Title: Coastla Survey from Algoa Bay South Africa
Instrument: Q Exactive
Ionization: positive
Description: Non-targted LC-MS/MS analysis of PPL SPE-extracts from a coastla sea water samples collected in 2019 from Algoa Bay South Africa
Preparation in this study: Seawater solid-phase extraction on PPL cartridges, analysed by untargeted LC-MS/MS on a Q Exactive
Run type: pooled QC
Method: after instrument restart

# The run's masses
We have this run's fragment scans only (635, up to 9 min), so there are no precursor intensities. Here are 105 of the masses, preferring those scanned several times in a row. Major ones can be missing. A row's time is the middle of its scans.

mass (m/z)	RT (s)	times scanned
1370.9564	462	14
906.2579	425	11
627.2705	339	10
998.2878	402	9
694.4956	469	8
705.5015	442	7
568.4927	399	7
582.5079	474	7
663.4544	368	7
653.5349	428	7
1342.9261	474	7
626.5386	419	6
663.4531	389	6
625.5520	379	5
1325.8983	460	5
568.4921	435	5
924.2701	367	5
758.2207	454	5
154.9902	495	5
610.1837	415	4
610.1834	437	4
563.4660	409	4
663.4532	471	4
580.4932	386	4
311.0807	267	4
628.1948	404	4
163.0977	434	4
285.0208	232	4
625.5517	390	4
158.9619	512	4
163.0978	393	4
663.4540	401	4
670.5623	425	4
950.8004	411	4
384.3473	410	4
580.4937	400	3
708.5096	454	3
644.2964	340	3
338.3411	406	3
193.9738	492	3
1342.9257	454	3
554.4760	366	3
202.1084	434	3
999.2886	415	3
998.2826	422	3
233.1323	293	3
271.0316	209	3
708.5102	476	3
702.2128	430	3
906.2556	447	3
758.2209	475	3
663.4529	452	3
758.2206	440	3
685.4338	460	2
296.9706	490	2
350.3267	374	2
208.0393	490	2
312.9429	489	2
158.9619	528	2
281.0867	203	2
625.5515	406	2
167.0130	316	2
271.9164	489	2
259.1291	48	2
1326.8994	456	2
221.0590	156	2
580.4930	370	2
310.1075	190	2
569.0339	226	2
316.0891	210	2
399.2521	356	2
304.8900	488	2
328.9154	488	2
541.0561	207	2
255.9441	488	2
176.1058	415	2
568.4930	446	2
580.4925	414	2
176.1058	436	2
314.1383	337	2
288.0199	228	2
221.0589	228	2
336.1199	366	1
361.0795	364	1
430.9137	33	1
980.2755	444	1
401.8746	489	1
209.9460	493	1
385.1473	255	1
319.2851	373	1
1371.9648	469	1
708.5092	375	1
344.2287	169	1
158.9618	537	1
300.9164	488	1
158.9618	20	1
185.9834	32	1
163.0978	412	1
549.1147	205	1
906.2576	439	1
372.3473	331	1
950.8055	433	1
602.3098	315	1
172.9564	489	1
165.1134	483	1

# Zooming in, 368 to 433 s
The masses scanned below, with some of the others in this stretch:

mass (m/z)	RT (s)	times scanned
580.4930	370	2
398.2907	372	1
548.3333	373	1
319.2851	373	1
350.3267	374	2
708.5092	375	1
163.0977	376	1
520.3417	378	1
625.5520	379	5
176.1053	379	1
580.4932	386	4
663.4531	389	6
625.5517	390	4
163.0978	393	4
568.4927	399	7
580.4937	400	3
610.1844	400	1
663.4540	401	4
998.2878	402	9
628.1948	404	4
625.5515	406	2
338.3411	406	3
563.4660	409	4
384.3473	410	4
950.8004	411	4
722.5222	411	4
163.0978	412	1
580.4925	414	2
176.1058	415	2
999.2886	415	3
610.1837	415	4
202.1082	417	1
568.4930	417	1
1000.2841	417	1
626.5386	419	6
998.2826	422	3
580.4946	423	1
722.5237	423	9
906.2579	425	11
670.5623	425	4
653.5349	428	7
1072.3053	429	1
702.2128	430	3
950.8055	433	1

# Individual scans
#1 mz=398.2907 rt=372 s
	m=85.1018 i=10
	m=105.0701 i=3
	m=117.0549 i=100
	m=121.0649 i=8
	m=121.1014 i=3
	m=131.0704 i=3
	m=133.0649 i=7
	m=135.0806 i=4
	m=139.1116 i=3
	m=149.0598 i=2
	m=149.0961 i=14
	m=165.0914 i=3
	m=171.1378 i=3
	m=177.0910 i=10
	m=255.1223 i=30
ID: Likely formula C22H36O5 ([M+NH4]+, ion C22H40NO5+). Class: Phenol ethers.
Peaks:
  255.1223 = C13H19O5+
  177.0910 = C11H13O2+
  149.0961 = C10H13O+
  135.0806 = C9H11O+
  133.0649 = C9H9O+
  121.0649 = C8H9O+
  117.0549 = C5H9O3+
  85.1018 = C6H13+

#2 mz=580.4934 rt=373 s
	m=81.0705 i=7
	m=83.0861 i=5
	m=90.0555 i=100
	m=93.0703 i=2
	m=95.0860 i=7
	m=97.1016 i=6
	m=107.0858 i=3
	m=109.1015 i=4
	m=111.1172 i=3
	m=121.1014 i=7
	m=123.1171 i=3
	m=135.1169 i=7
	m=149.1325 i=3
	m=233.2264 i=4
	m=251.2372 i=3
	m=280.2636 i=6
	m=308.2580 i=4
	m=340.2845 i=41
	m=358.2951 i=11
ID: Likely formula C35H65NO5 ([M+H]+, ion C35H66NO5+). Class: Carboxylic acids and derivatives.
Peaks:
  358.2951 = C20H40NO4+
  340.2845 = C20H38NO3+
  280.2636 = C18H34NO+
  233.2264 = C17H29+
  135.1169 = C10H15+
  121.1014 = C9H13+
  109.1015 = C8H13+
  97.1016 = C7H13+
  95.0860 = C7H11+
  90.0555 = C3H8NO2+
  83.0861 = C6H11+
  81.0705 = C6H9+
Ranked candidates for C35H65NO5 [M+H]+:
  COC(=O)CNC(=O)CC(CCCCCCCCCCCC(C)C)OC(=O)CCC=CCCCCCCCC(C)C: 46%
  not listed: 54%

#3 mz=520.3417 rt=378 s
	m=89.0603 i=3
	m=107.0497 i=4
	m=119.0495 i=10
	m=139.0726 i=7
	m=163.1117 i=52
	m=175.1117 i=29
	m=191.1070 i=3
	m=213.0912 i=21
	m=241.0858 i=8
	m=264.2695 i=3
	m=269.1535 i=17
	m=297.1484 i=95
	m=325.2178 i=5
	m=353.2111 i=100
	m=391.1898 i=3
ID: Likely formula C33H42O4 ([M+NH4]+, ion C33H46NO4+).
Peaks:
  353.2111 = C23H29O3+
  325.2178 = C22H29O2+
  297.1484 = C19H21O3+
  269.1535 = C18H21O2+
  241.0858 = C15H13O3+
  213.0912 = C14H13O2+
  175.1117 = C12H15O+
  163.1117 = C11H15O+
  119.0495 = C8H7O+

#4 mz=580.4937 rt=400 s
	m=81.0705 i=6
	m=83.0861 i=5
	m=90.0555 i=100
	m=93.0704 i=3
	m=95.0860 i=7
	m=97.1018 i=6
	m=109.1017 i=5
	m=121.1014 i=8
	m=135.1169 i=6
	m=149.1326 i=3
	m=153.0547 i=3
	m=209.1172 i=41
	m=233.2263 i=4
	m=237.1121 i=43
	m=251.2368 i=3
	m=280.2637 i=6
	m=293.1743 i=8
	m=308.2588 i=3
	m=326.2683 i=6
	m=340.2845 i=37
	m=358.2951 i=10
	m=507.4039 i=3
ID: Likely formula C35H65NO5 ([M+H]+, ion C35H66NO5+). Class: Carboxylic acids and derivatives.
Peaks:
  358.2951 = C20H40NO4+
  340.2845 = C20H38NO3+
  326.2683 = C19H36NO3+
  293.1743 = C17H25O4+
  280.2637 = C18H34NO+
  237.1121 = C13H17O4+
  209.1172 = C12H17O3+
  135.1169 = C10H15+
  121.1014 = C9H13+
  109.1017 = C8H13+
  97.1018 = C7H13+
  95.0860 = C7H11+
  90.0555 = C3H8NO2+
  83.0861 = C6H11+
  81.0705 = C6H9+
Ranked candidates for C35H65NO5 [M+H]+:
  COC(=O)CNC(=O)CC(CCCCCCCCCCCC(C)C)OC(=O)CCC=CCCCCCCCC(C)C: 20%
  not listed: 80%

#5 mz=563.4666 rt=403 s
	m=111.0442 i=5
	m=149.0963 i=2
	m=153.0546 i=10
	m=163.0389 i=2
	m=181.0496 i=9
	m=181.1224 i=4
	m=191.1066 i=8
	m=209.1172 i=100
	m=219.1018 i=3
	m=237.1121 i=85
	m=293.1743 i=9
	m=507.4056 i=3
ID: Likely formula C35H62O5 ([M+H]+, ion C35H63O5+).
Peaks:
  293.1743 = C17H25O4+
  237.1121 = C13H17O4+
  209.1172 = C12H17O3+
  191.1066 = C12H15O2+
  181.0496 = C9H9O4+
  153.0546 = C8H9O3+
  111.0442 = C6H7O2+

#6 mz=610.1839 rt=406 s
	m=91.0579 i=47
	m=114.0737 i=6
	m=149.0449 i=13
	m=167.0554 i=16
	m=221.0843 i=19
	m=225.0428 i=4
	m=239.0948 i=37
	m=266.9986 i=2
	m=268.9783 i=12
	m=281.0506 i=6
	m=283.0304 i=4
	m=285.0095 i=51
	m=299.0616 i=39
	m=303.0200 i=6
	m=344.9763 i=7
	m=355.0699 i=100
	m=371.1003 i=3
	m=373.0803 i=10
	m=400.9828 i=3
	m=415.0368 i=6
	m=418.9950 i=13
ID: Reads as siloxane background ion.

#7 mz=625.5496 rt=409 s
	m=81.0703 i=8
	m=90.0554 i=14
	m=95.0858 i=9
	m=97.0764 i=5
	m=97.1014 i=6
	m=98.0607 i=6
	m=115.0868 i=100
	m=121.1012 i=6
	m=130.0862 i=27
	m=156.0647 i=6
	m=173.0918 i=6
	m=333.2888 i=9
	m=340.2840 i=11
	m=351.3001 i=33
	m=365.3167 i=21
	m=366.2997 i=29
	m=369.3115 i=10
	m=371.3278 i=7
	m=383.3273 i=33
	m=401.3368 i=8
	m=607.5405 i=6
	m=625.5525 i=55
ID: Likely formula C37H72N2O5 ([M+H]+, ion C37H73N2O5+). Class: Carboxylic acids and derivatives.
Peaks:
  625.5525 = C37H73N2O5+ precursor
  607.5405 = C37H71N2O4+
  401.3368 = C22H45N2O4+
  383.3273 = C22H43N2O3+
  371.3278 = C21H43N2O3+
  369.3115 = C21H41N2O3+
  366.2997 = C22H40NO3+
  365.3167 = C22H41N2O2+
  351.3001 = C21H39N2O2+
  340.2840 = C20H38NO3+
  333.2888 = C21H37N2O+
  173.0918 = C7H13N2O3+
  156.0647 = C7H10NO3+
  130.0862 = C6H12NO2+
  121.1012 = C9H13+
  115.0868 = C5H11N2O+
  98.0607 = C5H8NO+
  97.1014 = C7H13+
  97.0764 = C5H9N2+
  95.0858 = C7H11+
  90.0554 = C3H8NO2+
  81.0703 = C6H9+
Ranked candidates for C37H72N2O5 [M+H]+:
  Ornithine-containing lipid, CC(C)CCCCCCCCCCCC(=O)OC(CCCCCCCCCCCC(C)C)CC(=O)NC(CCCN)C(=O)O: 14%
  CCCCCCCCCCCCCCCC(=O)OC(CCCCCCCC)CCCCCCC(=O)NC(CCCN)C(=O)O: 4%
  not listed: 82%

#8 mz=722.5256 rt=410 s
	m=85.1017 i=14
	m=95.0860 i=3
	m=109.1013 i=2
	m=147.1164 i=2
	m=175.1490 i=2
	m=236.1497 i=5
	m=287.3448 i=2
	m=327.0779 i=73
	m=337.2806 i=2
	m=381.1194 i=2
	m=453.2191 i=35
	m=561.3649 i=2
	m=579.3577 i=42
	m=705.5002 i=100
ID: Tentative composition C45H73NO4P+.
Peaks:
  705.5002 = C45H70O4P+
  579.3577 = C36H52O4P+
  453.2191 = C27H34O4P+
  327.0779 = C18H16O4P+
  85.1017 = C6H13+
Ranked candidates for C45H69O4P [M+NH4]+:
  tris(4-nonylphenyl) phosphate, CCCCCCCCCc1ccc(OP(=O)(Oc2ccc(CCCCCCCCC)cc2)Oc2ccc(CCCCCCCCC)cc2)cc1: 20%
  tris(2-nonylphenyl) phosphate, CCCCCCCCCc1ccccc1OP(=O)(Oc1ccccc1CCCCCCCCC)Oc1ccccc1CCCCCCCCC: 5%
  (3-nonylphenyl) bis(4-nonylphenyl) phosphate, CCCCCCCCCc1ccc(OP(=O)(Oc2ccc(CCCCCCCCC)cc2)Oc2cccc(CCCCCCCCC)c2)cc1: 3%
  CC(C)CCCCCCc1ccc(OP(=O)(Oc2ccc(CCCCCCC(C)C)cc2)Oc2ccc(CCCCCCC(C)C)cc2)cc1 (in silico): 3%
  not listed: 69%

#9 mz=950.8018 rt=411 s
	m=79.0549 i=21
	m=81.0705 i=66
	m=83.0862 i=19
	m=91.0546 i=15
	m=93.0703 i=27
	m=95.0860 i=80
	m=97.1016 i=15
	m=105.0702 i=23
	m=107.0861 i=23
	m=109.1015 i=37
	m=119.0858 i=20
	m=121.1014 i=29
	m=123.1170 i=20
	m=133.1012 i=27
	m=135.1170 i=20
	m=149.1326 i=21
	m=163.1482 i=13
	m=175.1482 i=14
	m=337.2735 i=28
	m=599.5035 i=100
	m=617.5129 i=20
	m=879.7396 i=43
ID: Tentative composition C57H108NO9+.
Peaks:
  879.7396 = C57H99O6+
  617.5129 = C39H69O5+
  337.2735 = C21H37O3+
  175.1482 = C13H19+
  163.1482 = C12H19+
  149.1326 = C11H17+
  135.1170 = C10H15+
  133.1012 = C10H13+
  123.1170 = C9H15+
  121.1014 = C9H13+
  119.0858 = C9H11+
  109.1015 = C8H13+
  107.0861 = C8H11+
  105.0702 = C8H9+
  97.1016 = C7H13+
  95.0860 = C7H11+
  93.0703 = C7H9+
  91.0546 = C7H7+
  83.0862 = C6H11+
  81.0705 = C6H9+
  79.0549 = C6H7+

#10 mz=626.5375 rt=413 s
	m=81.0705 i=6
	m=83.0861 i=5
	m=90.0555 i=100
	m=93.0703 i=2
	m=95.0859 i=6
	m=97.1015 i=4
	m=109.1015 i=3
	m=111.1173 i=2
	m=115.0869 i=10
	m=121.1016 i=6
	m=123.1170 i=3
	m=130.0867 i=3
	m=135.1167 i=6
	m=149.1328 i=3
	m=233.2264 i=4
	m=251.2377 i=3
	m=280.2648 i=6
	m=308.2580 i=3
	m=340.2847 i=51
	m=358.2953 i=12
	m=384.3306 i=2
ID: Likely formula C37H71NO6 ([M+H]+, ion C37H72NO6+). Class: Carboxylic acids and derivatives.
Peaks:
  358.2953 = C20H40NO4+
  340.2847 = C20H38NO3+
  280.2648 = C18H34NO+
  233.2264 = C17H29+
  135.1167 = C10H15+
  121.1016 = C9H13+
  95.0859 = C7H11+
  90.0555 = C3H8NO2+
  83.0861 = C6H11+
  81.0705 = C6H9+
Ranked candidates for C37H71NO6 [M+H]+:
  COC(=O)CNC(=O)CC(CCCCCCCCCCCC(C)C)OC(=O)CC(O)CCCCCCCCCCCC(C)C (in silico): 22%
  not listed: 78%

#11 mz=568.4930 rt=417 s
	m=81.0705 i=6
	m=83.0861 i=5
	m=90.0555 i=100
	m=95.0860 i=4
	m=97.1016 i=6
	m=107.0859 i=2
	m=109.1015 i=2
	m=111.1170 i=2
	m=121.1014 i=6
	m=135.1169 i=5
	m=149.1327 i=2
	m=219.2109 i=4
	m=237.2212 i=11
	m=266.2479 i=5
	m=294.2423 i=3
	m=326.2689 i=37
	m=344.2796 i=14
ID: Likely formula C34H65NO5 ([M+H]+, ion C34H66NO5+). Class: Carboxylic acids and derivatives.
Peaks:
  344.2796 = C19H38NO4+
  326.2689 = C19H36NO3+
  266.2479 = C17H32NO+
  237.2212 = C16H29O+
  135.1169 = C10H15+
  121.1014 = C9H13+
  97.1016 = C7H13+
  95.0860 = C7H11+
  90.0555 = C3H8NO2+
  83.0861 = C6H11+
  81.0705 = C6H9+
Ranked candidates for C34H65NO5 [M+H]+:
  COC(=O)CNC(=O)CC(CCCCCCCCCCC(C)C)OC(=O)CCCCCCCCCCCC(C)C (in silico): 8%
  CCCCCCCCCCCCCC(CC(=O)NCC(=O)OC)OC(=O)CCCCCCCCCCCC(C)C (in silico): 7%
  not listed: 85%

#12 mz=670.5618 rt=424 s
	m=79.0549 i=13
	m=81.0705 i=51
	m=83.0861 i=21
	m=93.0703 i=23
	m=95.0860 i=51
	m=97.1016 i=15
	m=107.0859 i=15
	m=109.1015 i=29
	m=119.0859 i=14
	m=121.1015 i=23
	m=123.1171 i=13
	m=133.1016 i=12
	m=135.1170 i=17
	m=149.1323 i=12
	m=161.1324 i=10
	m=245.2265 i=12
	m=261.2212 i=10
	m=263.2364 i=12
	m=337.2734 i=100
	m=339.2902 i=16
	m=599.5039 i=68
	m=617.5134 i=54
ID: Likely formula C39H72O7 ([M+NH4]+, ion C39H76NO7+).
Peaks:
  617.5134 = C39H69O5+
  599.5039 = C39H67O4+
  339.2902 = C21H39O3+
  337.2734 = C21H37O3+
  263.2364 = C18H31O+
  261.2212 = C18H29O+
  245.2265 = C18H29+
  161.1324 = C12H17+
  149.1323 = C11H17+
  135.1170 = C10H15+
  133.1016 = C10H13+
  123.1171 = C9H15+
  121.1015 = C9H13+
  119.0859 = C9H11+
  109.1015 = C8H13+
  107.0859 = C8H11+
  97.1016 = C7H13+
  95.0860 = C7H11+
  93.0703 = C7H9+
  83.0861 = C6H11+
  81.0705 = C6H9+
  79.0549 = C6H7+

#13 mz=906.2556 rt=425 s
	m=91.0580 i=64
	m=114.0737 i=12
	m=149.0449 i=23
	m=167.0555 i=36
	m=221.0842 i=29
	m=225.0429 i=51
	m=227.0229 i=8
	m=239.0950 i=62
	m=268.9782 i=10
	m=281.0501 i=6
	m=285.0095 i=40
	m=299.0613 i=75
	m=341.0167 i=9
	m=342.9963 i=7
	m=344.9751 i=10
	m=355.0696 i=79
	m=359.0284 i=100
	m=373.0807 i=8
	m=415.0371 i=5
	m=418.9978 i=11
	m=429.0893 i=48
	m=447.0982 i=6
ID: Reads as siloxane background ion.

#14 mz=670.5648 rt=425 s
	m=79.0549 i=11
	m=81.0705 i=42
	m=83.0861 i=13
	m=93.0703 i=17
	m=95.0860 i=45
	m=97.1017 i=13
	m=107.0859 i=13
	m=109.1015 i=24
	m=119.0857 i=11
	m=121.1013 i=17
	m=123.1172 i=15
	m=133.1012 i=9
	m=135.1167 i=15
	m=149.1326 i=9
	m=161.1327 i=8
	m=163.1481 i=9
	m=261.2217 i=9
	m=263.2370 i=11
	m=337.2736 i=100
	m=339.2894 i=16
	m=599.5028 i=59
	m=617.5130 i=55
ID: Likely formula C39H72O7 ([M+NH4]+, ion C39H76NO7+).
Peaks:
  617.5130 = C39H69O5+
  599.5028 = C39H67O4+
  339.2894 = C21H39O3+
  337.2736 = C21H37O3+
  263.2370 = C18H31O+
  261.2217 = C18H29O+
  163.1481 = C12H19+
  161.1327 = C12H17+
  149.1326 = C11H17+
  135.1167 = C10H15+
  133.1012 = C10H13+
  123.1172 = C9H15+
  121.1013 = C9H13+
  119.0857 = C9H11+
  109.1015 = C8H13+
  107.0859 = C8H11+
  97.1017 = C7H13+
  95.0860 = C7H11+
  93.0703 = C7H9+
  83.0861 = C6H11+
  81.0705 = C6H9+
  79.0549 = C6H7+

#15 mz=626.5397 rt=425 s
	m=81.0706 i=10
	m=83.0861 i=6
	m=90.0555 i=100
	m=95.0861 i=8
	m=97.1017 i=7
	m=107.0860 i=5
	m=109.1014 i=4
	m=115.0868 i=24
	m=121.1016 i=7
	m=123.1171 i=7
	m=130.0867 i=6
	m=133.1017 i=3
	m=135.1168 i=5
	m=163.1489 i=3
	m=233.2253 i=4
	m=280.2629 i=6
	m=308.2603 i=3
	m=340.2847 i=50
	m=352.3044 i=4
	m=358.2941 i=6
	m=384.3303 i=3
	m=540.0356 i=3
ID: Likely formula C37H71NO6 ([M+H]+, ion C37H72NO6+). A better scan would help confirm this.
Peaks:
  358.2941 = C20H40NO4+
  340.2847 = C20H38NO3+
  280.2629 = C18H34NO+
  233.2253 = C17H29+
  135.1168 = C10H15+
  130.0867 = C6H12NO2+
  123.1171 = C9H15+
  121.1016 = C9H13+
  109.1014 = C8H13+
  107.0860 = C8H11+
  97.1017 = C7H13+
  95.0861 = C7H11+
  90.0555 = C3H8NO2+
  83.0861 = C6H11+
  81.0706 = C6H9+
Ranked candidates for C37H71NO6 [M+H]+:
  COC(=O)CNC(=O)CC(CCCCCCCCCCCC(C)C)OC(=O)CC(O)CCCCCCCCCCCC(C)C (in silico): 16%
  not listed: 84%

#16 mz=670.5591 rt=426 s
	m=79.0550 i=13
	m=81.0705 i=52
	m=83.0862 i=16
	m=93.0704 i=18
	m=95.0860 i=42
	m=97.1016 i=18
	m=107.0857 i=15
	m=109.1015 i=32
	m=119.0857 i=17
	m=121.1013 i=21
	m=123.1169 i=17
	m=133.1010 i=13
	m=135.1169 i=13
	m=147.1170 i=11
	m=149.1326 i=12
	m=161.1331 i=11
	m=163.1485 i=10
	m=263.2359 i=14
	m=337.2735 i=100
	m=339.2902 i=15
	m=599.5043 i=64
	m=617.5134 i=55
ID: Likely formula C39H72O7 ([M+NH4]+, ion C39H76NO7+).
Peaks:
  617.5134 = C39H69O5+
  599.5043 = C39H67O4+
  339.2902 = C21H39O3+
  337.2735 = C21H37O3+
  263.2359 = C18H31O+
  163.1485 = C12H19+
  161.1331 = C12H17+
  149.1326 = C11H17+
  147.1170 = C11H15+
  135.1169 = C10H15+
  133.1010 = C10H13+
  123.1169 = C9H15+
  121.1013 = C9H13+
  119.0857 = C9H11+
  109.1015 = C8H13+
  107.0857 = C8H11+
  97.1016 = C7H13+
  95.0860 = C7H11+
  93.0704 = C7H9+
  83.0862 = C6H11+
  81.0705 = C6H9+
  79.0550 = C6H7+

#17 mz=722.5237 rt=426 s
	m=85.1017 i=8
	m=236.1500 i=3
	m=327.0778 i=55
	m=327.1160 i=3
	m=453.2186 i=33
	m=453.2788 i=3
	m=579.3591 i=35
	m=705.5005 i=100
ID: Tentative composition C45H73NO4P+.
Peaks:
  705.5005 = C45H70O4P+
  579.3591 = C36H52O4P+
  453.2186 = C27H34O4P+
  327.0778 = C18H16O4P+
  85.1017 = C6H13+
Ranked candidates for C45H69O4P [M+NH4]+:
  tris(4-nonylphenyl) phosphate, CCCCCCCCCc1ccc(OP(=O)(Oc2ccc(CCCCCCCCC)cc2)Oc2ccc(CCCCCCCCC)cc2)cc1: 20%
  tris(2-nonylphenyl) phosphate, CCCCCCCCCc1ccccc1OP(=O)(Oc1ccccc1CCCCCCCCC)Oc1ccccc1CCCCCCCCC: 5%
  (3-nonylphenyl) bis(4-nonylphenyl) phosphate, CCCCCCCCCc1ccc(OP(=O)(Oc2ccc(CCCCCCCCC)cc2)Oc2cccc(CCCCCCCCC)c2)cc1: 3%
  CC(C)CCCCCCc1ccc(OP(=O)(Oc2ccc(CCCCCCC(C)C)cc2)Oc2ccc(CCCCCCC(C)C)cc2)cc1 (in silico): 3%
  not listed: 69%

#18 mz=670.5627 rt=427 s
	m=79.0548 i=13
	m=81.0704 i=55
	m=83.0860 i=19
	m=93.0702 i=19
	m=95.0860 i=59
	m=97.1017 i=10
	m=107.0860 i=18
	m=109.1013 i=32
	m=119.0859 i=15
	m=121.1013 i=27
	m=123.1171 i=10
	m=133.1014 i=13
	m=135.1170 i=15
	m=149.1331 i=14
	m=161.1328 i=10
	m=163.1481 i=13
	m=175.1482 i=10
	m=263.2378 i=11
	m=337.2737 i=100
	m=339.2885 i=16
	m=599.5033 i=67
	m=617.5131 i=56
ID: Likely formula C39H72O7 ([M+NH4]+, ion C39H76NO7+).
Peaks:
  617.5131 = C39H69O5+
  599.5033 = C39H67O4+
  339.2885 = C21H39O3+
  337.2737 = C21H37O3+
  263.2378 = C18H31O+
  175.1482 = C13H19+
  163.1481 = C12H19+
  161.1328 = C12H17+
  149.1331 = C11H17+
  135.1170 = C10H15+
  133.1014 = C10H13+
  123.1171 = C9H15+
  121.1013 = C9H13+
  119.0859 = C9H11+
  109.1013 = C8H13+
  107.0860 = C8H11+
  97.1017 = C7H13+
  95.0860 = C7H11+
  93.0702 = C7H9+
  83.0860 = C6H11+
  81.0704 = C6H9+
  79.0548 = C6H7+

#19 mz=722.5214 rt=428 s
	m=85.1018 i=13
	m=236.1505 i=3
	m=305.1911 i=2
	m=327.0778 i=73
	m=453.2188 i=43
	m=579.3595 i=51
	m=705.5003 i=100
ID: Tentative composition C45H73NO4P+.
Peaks:
  705.5003 = C45H70O4P+
  579.3595 = C36H52O4P+
  453.2188 = C27H34O4P+
  327.0778 = C18H16O4P+
  85.1018 = C6H13+
Ranked candidates for C45H69O4P [M+NH4]+:
  tris(4-nonylphenyl) phosphate, CCCCCCCCCc1ccc(OP(=O)(Oc2ccc(CCCCCCCCC)cc2)Oc2ccc(CCCCCCCCC)cc2)cc1: 20%
  tris(2-nonylphenyl) phosphate, CCCCCCCCCc1ccccc1OP(=O)(Oc1ccccc1CCCCCCCCC)Oc1ccccc1CCCCCCCCC: 5%
  (3-nonylphenyl) bis(4-nonylphenyl) phosphate, CCCCCCCCCc1ccc(OP(=O)(Oc2ccc(CCCCCCCCC)cc2)Oc2cccc(CCCCCCCCC)c2)cc1: 3%
  CC(C)CCCCCCc1ccc(OP(=O)(Oc2ccc(CCCCCCC(C)C)cc2)Oc2ccc(CCCCCCC(C)C)cc2)cc1 (in silico): 3%
  not listed: 69%

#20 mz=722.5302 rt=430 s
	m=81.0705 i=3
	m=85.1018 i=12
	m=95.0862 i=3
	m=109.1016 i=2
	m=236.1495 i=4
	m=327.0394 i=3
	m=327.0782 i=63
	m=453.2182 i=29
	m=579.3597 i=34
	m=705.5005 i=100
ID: Tentative composition C45H73NO4P+.
Peaks:
  705.5005 = C45H70O4P+
  579.3597 = C36H52O4P+
  453.2182 = C27H34O4P+
  85.1018 = C6H13+
Ranked candidates for C45H69O4P [M+NH4]+:
  tris(4-nonylphenyl) phosphate, CCCCCCCCCc1ccc(OP(=O)(Oc2ccc(CCCCCCCCC)cc2)Oc2ccc(CCCCCCCCC)cc2)cc1: 20%
  tris(2-nonylphenyl) phosphate, CCCCCCCCCc1ccccc1OP(=O)(Oc1ccccc1CCCCCCCCC)Oc1ccccc1CCCCCCCCC: 5%
  (3-nonylphenyl) bis(4-nonylphenyl) phosphate, CCCCCCCCCc1ccc(OP(=O)(Oc2ccc(CCCCCCCCC)cc2)Oc2cccc(CCCCCCCCC)c2)cc1: 3%
  CC(C)CCCCCCc1ccc(OP(=O)(Oc2ccc(CCCCCCC(C)C)cc2)Oc2ccc(CCCCCCC(C)C)cc2)cc1 (in silico): 3%
  not listed: 69%

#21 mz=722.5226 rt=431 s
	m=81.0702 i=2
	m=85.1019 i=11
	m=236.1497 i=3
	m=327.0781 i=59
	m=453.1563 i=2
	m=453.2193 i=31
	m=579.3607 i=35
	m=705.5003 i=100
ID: Tentative composition C45H73NO4P+.
Peaks:
  705.5003 = C45H70O4P+
  579.3607 = C36H52O4P+
  453.2193 = C27H34O4P+
  85.1019 = C6H13+
Ranked candidates for C45H69O4P [M+NH4]+:
  tris(4-nonylphenyl) phosphate, CCCCCCCCCc1ccc(OP(=O)(Oc2ccc(CCCCCCCCC)cc2)Oc2ccc(CCCCCCCCC)cc2)cc1: 20%
  tris(2-nonylphenyl) phosphate, CCCCCCCCCc1ccccc1OP(=O)(Oc1ccccc1CCCCCCCCC)Oc1ccccc1CCCCCCCCC: 5%
  (3-nonylphenyl) bis(4-nonylphenyl) phosphate, CCCCCCCCCc1ccc(OP(=O)(Oc2ccc(CCCCCCCCC)cc2)Oc2cccc(CCCCCCCCC)c2)cc1: 3%
  CC(C)CCCCCCc1ccc(OP(=O)(Oc2ccc(CCCCCCC(C)C)cc2)Oc2ccc(CCCCCCC(C)C)cc2)cc1 (in silico): 3%
  not listed: 69%

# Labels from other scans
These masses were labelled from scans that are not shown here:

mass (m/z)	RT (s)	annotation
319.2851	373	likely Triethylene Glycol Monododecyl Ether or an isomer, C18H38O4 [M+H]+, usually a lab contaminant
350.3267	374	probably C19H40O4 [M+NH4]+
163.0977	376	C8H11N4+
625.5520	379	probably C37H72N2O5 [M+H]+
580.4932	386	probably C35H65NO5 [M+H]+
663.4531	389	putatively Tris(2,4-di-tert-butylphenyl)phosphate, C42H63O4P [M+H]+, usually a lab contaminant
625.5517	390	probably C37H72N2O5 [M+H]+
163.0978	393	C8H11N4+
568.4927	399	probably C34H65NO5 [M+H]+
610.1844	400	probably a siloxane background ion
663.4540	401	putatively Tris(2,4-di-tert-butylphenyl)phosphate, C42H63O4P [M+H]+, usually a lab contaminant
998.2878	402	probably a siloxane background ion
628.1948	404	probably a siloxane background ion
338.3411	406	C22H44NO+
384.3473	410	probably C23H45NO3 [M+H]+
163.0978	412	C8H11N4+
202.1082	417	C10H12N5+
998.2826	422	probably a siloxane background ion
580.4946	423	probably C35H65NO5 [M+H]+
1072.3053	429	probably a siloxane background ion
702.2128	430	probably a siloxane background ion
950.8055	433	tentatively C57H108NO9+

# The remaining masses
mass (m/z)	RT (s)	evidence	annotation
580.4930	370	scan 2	probably C35H65NO5 [M+H]+
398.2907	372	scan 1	probably C22H36O5 [M+NH4]+
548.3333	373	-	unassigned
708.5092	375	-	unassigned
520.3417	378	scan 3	probably C33H42O4 [M+NH4]+
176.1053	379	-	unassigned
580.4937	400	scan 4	probably C35H65NO5 [M+H]+
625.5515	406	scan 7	probably C37H72N2O5 [M+H]+
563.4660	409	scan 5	probably C35H62O5 [M+H]+
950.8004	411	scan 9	tentatively C57H108NO9+
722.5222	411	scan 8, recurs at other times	tentatively C45H73NO4P+ (perhaps background, or a peak's tail)
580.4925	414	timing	probably [M+NH4]+ of the molecule that gives 563.4660 (C35H62O5)
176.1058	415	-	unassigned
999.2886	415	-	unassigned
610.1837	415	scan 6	probably a siloxane background ion
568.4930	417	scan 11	probably C34H65NO5 [M+H]+
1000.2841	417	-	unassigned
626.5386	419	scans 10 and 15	probably C37H71NO6 [M+H]+
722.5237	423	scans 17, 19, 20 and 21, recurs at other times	tentatively C45H73NO4P+ (perhaps background, or a peak's tail)
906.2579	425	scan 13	probably a siloxane background ion
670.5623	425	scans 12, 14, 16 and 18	probably C39H72O7 [M+NH4]+
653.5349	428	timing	probably [M+H]+ of the molecule that gives 670.5623 (C39H72O7)

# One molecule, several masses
- At 409 s, 2 masses probably come from one molecule, C35H62O5: 563.4660 [M+H]+ and 580.4925 [M+NH4]+.
- At 425 s, 2 masses probably come from one molecule, C39H72O7: 670.5623 [M+NH4]+ and 653.5349 [M+H]+.